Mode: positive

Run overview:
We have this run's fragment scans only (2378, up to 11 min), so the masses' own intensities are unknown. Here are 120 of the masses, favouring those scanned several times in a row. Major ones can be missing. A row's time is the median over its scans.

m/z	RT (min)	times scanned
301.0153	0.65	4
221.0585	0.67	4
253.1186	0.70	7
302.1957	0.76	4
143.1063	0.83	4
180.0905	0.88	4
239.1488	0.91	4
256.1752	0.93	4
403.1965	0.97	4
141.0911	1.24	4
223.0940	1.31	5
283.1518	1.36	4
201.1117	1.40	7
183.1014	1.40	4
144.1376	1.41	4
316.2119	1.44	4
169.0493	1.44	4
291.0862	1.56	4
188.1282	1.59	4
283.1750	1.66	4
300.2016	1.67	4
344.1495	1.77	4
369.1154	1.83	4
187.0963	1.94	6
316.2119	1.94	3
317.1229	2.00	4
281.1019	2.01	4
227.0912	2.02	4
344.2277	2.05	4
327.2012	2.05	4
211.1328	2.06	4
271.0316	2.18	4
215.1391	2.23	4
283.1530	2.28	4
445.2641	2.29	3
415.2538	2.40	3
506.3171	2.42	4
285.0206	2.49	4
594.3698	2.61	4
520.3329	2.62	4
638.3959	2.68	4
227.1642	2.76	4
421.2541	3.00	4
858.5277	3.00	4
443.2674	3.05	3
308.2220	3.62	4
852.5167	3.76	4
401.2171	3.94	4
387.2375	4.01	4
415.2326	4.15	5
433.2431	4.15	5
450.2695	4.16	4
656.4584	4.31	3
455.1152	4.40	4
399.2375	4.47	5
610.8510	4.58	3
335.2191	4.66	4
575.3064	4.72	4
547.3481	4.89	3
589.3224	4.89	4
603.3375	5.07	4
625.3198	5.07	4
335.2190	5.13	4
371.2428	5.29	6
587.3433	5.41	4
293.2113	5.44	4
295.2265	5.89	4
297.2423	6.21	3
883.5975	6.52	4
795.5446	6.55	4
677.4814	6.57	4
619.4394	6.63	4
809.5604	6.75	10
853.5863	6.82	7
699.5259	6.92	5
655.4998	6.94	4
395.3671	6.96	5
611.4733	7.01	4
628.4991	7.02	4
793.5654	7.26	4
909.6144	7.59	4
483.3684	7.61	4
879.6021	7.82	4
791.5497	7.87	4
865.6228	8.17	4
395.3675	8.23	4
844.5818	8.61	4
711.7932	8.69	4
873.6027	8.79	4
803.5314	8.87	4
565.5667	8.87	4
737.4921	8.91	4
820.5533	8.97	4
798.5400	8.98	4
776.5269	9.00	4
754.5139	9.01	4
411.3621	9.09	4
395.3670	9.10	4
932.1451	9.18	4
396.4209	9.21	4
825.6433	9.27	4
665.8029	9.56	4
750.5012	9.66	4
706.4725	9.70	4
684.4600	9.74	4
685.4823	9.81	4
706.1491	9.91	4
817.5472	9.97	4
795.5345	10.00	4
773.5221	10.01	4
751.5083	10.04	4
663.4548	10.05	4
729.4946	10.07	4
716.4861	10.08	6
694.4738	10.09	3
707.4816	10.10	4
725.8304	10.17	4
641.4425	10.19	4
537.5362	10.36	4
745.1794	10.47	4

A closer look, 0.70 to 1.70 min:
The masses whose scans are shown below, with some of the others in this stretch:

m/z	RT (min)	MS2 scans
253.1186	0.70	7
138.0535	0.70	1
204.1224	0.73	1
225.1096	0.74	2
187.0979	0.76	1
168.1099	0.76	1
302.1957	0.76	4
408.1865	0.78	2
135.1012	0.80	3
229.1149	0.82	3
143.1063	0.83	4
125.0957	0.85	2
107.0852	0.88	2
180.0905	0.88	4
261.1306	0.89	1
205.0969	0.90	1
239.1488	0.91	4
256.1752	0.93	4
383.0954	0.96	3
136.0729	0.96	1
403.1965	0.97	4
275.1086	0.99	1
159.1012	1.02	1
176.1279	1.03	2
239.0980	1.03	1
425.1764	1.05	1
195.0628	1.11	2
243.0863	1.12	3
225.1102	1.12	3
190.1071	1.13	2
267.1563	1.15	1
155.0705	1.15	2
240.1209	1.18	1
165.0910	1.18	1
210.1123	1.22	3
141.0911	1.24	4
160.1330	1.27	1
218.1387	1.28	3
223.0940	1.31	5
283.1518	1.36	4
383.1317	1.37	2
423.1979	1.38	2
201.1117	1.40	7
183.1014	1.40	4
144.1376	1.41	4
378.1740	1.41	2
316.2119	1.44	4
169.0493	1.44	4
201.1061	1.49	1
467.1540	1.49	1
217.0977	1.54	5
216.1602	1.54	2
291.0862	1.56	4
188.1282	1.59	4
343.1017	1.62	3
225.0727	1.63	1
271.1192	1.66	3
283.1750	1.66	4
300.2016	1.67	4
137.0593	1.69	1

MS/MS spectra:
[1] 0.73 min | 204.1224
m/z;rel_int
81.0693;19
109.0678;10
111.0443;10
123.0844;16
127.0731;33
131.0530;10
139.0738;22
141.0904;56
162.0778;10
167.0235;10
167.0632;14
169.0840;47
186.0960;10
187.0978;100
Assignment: Ion formula probably C9H18NO4+.

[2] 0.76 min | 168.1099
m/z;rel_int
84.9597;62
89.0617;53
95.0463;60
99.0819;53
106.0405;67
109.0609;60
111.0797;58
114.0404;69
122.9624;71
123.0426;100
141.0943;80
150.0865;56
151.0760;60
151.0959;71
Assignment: Ion formula probably C10H15O2+. The selected precursor is its M+1 isotope peak.

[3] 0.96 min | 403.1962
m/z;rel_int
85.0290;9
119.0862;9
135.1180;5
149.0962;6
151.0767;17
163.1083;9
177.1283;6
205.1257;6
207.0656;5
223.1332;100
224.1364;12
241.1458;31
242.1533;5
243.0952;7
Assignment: Ion C19H31O9+, likely [M+H]+ of C19H30O9; structure open. Estimated probability 0.93.
Peak assignments: 223.1332 = C13H19O3+ loss of C6H12O6; 207.0656 = C11H11O4+; 149.0962 = C10H13O+; 119.0862 = C9H11+; 85.0290 = C4H5O2+

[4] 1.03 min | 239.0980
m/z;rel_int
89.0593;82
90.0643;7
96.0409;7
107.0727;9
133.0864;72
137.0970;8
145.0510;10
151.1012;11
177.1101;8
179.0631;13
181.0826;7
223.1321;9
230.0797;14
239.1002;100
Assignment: Small ions: 89.0593 C4H9O2+.

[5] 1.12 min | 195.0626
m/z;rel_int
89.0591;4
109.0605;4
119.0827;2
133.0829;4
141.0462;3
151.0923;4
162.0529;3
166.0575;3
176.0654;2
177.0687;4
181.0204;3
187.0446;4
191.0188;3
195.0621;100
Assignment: Ion formula probably C8H12NaO4+. A better scan would help confirm this.

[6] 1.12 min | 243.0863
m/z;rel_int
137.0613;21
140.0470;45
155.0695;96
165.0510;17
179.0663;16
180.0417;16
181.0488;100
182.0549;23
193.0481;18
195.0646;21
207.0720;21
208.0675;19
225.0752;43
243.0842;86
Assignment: Precursor loses H2O to 225.0752.

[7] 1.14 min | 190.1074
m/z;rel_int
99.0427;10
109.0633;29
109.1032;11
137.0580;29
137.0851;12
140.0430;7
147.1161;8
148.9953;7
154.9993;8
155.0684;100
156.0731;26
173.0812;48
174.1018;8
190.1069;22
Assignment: Ion formula C8H16NO4+; adduct and structure open.

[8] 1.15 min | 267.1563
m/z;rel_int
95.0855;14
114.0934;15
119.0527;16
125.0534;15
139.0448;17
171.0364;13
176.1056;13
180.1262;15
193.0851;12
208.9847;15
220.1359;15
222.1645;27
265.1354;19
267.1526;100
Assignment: Ion formula probably C13H24NaO4+. The call may need more than this one scan.

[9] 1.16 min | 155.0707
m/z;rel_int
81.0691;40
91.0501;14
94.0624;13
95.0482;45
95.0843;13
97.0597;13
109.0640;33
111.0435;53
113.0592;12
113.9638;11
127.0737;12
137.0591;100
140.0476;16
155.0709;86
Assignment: Ion formula C8H11O3+; adduct and structure open. May be an in-source fragment. Estimated probability 0.90.
Peak assignments: 155.0709 = C8H11O3+ precursor; 137.0591 = C8H9O2+ loss of H2O; 113.0592 = C6H9O2+ loss of C2H2O; 111.0435 = C6H7O2+ loss of C2H4O; 109.0640 = C7H9O+ loss of CH2O2; 95.0482 = C6H7O+ loss of C2H4O2; 81.0691 = C6H9+ loss of C2H2O3

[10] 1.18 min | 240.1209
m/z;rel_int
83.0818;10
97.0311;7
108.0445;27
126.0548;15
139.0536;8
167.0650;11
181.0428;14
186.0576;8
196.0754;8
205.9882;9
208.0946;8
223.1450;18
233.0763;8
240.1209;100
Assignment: Ion formula C10H19NNaO4+; adduct and structure open. Another ion of the same compound would help confirm this.

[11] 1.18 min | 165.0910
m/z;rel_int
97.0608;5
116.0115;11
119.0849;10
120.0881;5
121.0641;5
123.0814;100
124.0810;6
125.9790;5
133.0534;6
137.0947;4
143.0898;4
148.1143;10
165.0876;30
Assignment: Ion formula C10H13O2+; adduct and structure open. A better scan would help confirm this.

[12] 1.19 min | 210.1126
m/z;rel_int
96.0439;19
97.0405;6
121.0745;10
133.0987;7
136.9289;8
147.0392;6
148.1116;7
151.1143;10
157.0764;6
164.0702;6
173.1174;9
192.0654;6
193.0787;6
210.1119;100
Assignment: Ion C11H16NO3+, likely [M+H]+ of C11H15NO3; structure open.

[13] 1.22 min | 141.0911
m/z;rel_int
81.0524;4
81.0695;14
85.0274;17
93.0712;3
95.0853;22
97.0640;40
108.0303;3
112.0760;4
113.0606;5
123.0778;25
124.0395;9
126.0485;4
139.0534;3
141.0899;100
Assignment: Ion formula C8H13O2+; adduct and structure open. A better scan would help confirm this. Estimated probability 0.97.
Possible structures for C8H12O2 [M+H]+ (probability): Dimedone, CC1(C)CC(=O)CC(=O)C1 (0.18); 5-hydroxy-2,3-dimethylcyclohex-2-en-1-one, CC1=C(C)C(=O)CC(O)C1 (0.03); 5-but-3-en-2-yloxolan-2-one, C=CC(C)C1CCC(=O)O1 (0.03); other (0.76)
Peak assignments: 141.0899 = C8H13O2+ precursor; 97.0640 = C6H9O+ loss of C2H4O; 95.0853 = C7H11+ loss of CH2O2; 85.0274 = C4H5O2+ loss of C4H8; 81.0695 = C6H9+ loss of C2H4O2

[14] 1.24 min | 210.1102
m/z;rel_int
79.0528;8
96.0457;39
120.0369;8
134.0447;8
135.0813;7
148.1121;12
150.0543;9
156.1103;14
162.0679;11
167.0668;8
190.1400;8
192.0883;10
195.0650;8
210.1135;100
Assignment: No annotation.

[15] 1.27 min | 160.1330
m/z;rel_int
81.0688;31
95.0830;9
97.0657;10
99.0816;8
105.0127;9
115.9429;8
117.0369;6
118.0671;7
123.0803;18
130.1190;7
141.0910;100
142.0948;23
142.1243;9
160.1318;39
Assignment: Ion formula probably C8H18NO2+. Much of the strong signal is not assigned to this ion.

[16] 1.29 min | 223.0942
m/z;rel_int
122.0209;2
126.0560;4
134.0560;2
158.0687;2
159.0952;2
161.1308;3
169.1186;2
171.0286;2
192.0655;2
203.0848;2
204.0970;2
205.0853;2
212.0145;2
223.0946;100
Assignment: Ion formula probably C10H16NaO4+. A better scan would help confirm this.

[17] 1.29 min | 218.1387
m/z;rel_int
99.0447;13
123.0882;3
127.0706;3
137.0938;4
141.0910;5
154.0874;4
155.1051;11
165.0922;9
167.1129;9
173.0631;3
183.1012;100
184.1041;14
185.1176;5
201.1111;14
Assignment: Ion C10H20NO4+, likely [M+NH4]+ of C10H16O4; structure open. A better scan would help confirm this. Estimated probability 0.92.
Possible structures for C10H16O4 [M+NH4]+ (probability): 6,9-dioxo-decanoic acid, CC(=O)CCC(=O)CCCCC(=O)O (0.16); other (0.84)
Peak assignments: 201.1111 = C10H17O4+ loss of NH3; 183.1012 = C10H15O3+ loss of H2O + NH3; 141.0910 = C8H13O2+ loss of C2H7NO2; 99.0447 = C5H7O2+ loss of C5H13NO2

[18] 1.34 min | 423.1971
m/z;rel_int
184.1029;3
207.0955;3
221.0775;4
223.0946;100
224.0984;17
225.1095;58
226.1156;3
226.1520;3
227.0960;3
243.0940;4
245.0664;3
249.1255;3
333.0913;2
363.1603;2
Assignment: Ion formula probably C20H32NaO8+. A better scan would help confirm this. Estimated probability 0.70.
Peak assignments: 225.1095 = C10H18NaO4+ loss of C10H14O4; 223.0946 = C10H16NaO4+

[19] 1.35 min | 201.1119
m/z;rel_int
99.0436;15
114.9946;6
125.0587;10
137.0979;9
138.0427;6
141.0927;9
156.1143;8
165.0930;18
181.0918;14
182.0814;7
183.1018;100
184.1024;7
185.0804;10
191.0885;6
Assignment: Ion C10H17O4+, likely [M+H]+ of C10H16O4; structure open. Estimated probability 0.84.
Peak assignments: 185.0804 = C9H13O4+ loss of CH4; 183.1018 = C10H15O3+ loss of H2O; 125.0587 = C7H9O2+ loss of C3H8O2; 99.0436 = C5H7O2+ loss of C5H10O2

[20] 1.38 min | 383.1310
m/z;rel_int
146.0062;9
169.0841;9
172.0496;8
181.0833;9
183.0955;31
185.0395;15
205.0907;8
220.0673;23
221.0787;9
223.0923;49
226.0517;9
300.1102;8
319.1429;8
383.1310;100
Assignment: Ion formula probably C16H24NaO9+. A better scan would help confirm this.

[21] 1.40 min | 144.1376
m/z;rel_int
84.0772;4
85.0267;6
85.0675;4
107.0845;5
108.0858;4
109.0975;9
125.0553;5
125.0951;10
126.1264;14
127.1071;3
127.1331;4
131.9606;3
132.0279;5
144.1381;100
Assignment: Ion formula probably C8H18NO+. A better scan would help confirm this.

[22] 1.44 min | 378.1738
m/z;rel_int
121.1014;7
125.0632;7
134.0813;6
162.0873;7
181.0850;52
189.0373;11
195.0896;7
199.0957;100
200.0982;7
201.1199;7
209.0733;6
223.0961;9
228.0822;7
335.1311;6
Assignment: Ion C16H28NO9+, likely [M+NH4]+ of C16H24O9; structure open. A better scan would help confirm this. Estimated probability 0.70.
Possible structures for C16H24O9 [M+NH4]+ (probability): Deoxyloganic acid (Not validated), CC1CCC2C(C(=O)O)=COC(OC3OC(CO)C(O)C(O)C3O)C12 (0.14); CC1CCC2C(C(=O)OC3OC(CO)C(O)C(O)C3O)=COC(O)C12 (0.08); other (0.78)
Peak assignments: 199.0957 = C10H15O4+ loss of C6H13NO5; 181.0850 = C10H13O3+ loss of C6H15NO6; 121.1014 = C9H13+

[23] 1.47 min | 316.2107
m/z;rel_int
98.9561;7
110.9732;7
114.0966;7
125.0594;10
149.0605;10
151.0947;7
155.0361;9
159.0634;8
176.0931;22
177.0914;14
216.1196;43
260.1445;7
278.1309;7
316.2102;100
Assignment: Ion formula C16H30NO5+; adduct and structure open. A better scan would help confirm this.

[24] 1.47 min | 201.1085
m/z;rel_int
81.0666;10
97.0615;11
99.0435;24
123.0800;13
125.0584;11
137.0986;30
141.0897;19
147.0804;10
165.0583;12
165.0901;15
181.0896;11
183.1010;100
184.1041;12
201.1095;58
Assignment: No confident match or formula.

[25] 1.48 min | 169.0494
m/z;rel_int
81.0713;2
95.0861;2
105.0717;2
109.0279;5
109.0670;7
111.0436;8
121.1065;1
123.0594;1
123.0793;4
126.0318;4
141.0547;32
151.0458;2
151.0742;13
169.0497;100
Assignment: Ion C8H9O4+, likely [M+H]+ of C8H8O4; structure open. A better scan would help confirm this. Estimated probability 0.88.
Possible structures for C8H8O4 [M+H]+ (probability): 2,6-Dimethoxyquinone, COC1=CC(=O)C=C(OC)C1=O (0.19); 3-methoxy-6-methylcyclohex-5-ene-1,2,4-trione, COC1C(=O)C=C(C)C(=O)C1=O (0.10); (2-hydroxy-4-methoxyphenyl) formate, COc1ccc(OC=O)c(O)c1 (0.07); other (0.64)
Peak assignments: 169.0497 = C8H9O4+ precursor; 141.0547 = C7H9O3+ loss of CO; 126.0318 = C6H6O3+•; 111.0436 = C6H7O2+ loss of C2H2O2; 109.0279 = C6H5O2+ loss of C2H4O2

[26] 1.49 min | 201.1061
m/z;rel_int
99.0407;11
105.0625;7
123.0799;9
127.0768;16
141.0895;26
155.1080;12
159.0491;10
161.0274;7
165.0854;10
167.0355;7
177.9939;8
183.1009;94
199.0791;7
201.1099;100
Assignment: Precursor loses 2 H2O to 165.0854. Small ions: 123.0799 C8H11O+.

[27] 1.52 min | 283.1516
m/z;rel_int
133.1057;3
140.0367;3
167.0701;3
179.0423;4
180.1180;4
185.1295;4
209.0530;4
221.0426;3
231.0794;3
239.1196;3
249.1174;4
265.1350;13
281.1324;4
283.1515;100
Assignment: No annotation.

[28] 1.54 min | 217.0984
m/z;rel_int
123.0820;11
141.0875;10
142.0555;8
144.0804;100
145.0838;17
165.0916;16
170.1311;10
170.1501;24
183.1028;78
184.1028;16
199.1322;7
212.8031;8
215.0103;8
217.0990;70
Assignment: Small ions: 144.0804 C10H10N+.

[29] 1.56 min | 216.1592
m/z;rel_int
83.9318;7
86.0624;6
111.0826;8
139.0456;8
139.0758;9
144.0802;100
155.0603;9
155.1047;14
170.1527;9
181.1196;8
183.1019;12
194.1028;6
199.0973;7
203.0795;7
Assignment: Ion formula probably C11H22NO3+. Much of the strong signal is not assigned to this ion.

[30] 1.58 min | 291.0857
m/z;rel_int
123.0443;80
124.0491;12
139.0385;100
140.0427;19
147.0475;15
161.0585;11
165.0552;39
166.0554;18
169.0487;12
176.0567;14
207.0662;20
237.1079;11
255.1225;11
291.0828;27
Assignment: Tentatively epicatechin, Oc1cc(O)c2c(c1)OC(c1ccc(O)c(O)c1)C(O)C2 or a related isomer (C15H14O6, [M+H]+). Estimated probability 0.56. Class: Flavonoids.
Possible structures for C15H14O6 [M+H]+ (probability): epicatechin, Oc1cc(O)c2c(c1)OC(c1ccc(O)c(O)c1)C(O)C2 (0.35); 2-(2,3-dihydroxyphenyl)-3,4-dihydro-2H-chromene-3,5,7-triol, Oc1cc(O)c2c(c1)OC(c1cccc(O)c1O)C(O)C2 (0.05); other (0.60)
Peak assignments: 291.0828 = C15H15O6+ precursor; 169.0487 = C8H9O4+ loss of C7H6O2; 165.0552 = C9H9O3+ loss of C6H6O3; 161.0585 = C10H9O2+ loss of C5H6O4; 139.0385 = C7H7O3+ loss of C8H8O3; 123.0443 = C7H7O2+ loss of C8H8O4

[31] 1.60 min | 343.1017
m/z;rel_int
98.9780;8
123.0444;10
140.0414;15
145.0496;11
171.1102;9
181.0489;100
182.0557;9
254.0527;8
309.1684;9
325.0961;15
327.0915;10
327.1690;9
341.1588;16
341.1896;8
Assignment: Ion formula probably C15H19O9+. Estimated probability 0.80.
Peak assignments: 181.0489 = C9H9O4+ loss of C6H10O5; 145.0496 = C6H9O4+ loss of C9H10O5; 123.0444 = C7H7O2+

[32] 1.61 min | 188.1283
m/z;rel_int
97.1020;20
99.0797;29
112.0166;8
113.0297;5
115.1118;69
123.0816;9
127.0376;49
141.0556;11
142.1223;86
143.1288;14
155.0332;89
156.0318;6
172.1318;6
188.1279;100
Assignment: Ion formula probably C9H18NO3+. Estimated probability 0.80.
Peak assignments: 188.1279 = C9H18NO3+ precursor; 142.1223 = C8H16NO+ loss of CH2O2; 115.1118 = C7H15O+ loss of C2H3NO2; 99.0797 = C6H11O+ loss of C3H7NO2; 97.1020 = C7H13+ loss of C2H5NO3

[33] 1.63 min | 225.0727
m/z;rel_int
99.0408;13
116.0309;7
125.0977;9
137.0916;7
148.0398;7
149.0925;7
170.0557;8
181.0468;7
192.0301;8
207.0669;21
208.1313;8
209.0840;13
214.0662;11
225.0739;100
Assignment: Ion formula probably C9H14NaO5+. The call may need more than this one scan.

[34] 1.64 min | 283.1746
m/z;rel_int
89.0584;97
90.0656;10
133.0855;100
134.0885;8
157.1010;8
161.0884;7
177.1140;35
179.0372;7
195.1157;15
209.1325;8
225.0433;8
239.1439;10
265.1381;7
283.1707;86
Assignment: No annotation.

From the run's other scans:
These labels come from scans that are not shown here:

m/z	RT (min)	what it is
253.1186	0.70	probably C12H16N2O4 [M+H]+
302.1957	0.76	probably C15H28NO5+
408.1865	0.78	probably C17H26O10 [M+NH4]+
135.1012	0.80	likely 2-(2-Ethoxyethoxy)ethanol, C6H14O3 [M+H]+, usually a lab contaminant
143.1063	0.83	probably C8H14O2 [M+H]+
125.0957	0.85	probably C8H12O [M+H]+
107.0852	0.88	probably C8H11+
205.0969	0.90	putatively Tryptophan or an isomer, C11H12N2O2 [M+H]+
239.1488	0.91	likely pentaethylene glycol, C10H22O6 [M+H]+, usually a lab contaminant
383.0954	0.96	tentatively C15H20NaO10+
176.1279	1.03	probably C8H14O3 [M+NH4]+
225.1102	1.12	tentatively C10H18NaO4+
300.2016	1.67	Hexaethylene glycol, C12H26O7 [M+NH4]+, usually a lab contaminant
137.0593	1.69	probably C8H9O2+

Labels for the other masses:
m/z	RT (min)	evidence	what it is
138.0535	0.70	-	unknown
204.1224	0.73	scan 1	tentatively C9H18NO4+
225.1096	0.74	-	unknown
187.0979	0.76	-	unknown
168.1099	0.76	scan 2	perhaps an isotope peak of C10H15O2+
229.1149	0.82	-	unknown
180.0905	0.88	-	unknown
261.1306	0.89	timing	probably [M+Na]+ of the molecule that gives 239.1488 (likely pentaethylene glycol), usually a lab contaminant
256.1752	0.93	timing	probably [M+NH4]+ of the molecule that gives 239.1488 (likely pentaethylene glycol), usually a lab contaminant
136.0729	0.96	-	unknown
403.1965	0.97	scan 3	probably C19H30O9 [M+H]+
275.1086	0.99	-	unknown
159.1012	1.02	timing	probably [M+H]+ of the molecule that gives 176.1279 (C8H14O3)
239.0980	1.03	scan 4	unknown
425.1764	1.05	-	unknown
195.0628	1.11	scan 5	tentatively C8H12NaO4+
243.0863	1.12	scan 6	unknown
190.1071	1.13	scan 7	probably C8H16NO4+
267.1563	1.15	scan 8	tentatively C13H24NaO4+
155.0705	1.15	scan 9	probably C8H11O3+
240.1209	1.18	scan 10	probably C10H19NNaO4+
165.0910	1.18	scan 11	probably C10H13O2+
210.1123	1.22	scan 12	probably C11H15NO3 [M+H]+
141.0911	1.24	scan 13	probably C8H13O2+
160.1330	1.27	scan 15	tentatively C8H18NO2+ (the spectrum may be mixed)
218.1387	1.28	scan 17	probably C10H16O4 [M+NH4]+
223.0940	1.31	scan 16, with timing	probably [M+Na]+ of the molecule that gives 218.1387 (C10H16O4)
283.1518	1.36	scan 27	unknown
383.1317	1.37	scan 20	tentatively C16H24NaO9+
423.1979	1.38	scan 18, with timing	probably [2M+Na]+ of the molecule that gives 201.1117 (C10H16O4)
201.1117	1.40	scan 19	probably C10H16O4 [M+H]+
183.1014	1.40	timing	probably [M+H-H2O]+ of the molecule that gives 201.1117 (C10H16O4)
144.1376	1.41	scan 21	tentatively C8H18NO+
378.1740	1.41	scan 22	probably C16H24O9 [M+NH4]+
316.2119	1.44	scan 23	probably C16H30NO5+
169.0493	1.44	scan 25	probably C8H8O4 [M+H]+
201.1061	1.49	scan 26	unknown
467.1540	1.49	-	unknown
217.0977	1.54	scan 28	unknown
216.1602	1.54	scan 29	tentatively C11H22NO3+ (the spectrum may be mixed)
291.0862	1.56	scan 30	tentatively epicatechin or an isomer, C15H14O6 [M+H]+
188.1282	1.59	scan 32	tentatively C9H18NO3+
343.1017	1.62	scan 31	tentatively C15H19O9+
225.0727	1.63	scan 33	tentatively C9H14NaO5+
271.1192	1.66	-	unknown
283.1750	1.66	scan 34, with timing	probably [M+H]+ of the molecule that gives 300.2016 (Hexaethylene glycol), usually a lab contaminant

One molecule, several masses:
- At 0.91 min, 3 masses probably come from one molecule, likely pentaethylene glycol (C10H22O6), usually a lab contaminant: 239.1488 [M+H]+, 261.1306 [M+Na]+ and 256.1752 [M+NH4]+.
- At 1.03 min, 2 masses probably come from one molecule, C8H14O3: 176.1279 [M+NH4]+ and 159.1012 [M+H]+.
- At 1.28 min, 2 masses probably come from one molecule, C10H16O4: 218.1387 [M+NH4]+ and 223.0940 [M+Na]+.
- At 1.40 min, 3 masses probably come from one molecule, C10H16O4: 201.1117 [M+H]+, 183.1014 [M+H-H2O]+ and 423.1979 [2M+Na]+.
- At 1.67 min, 2 masses probably come from one molecule, Hexaethylene glycol (C12H26O7), usually a lab contaminant: 300.2016 [M+NH4]+ and 283.1750 [M+H]+.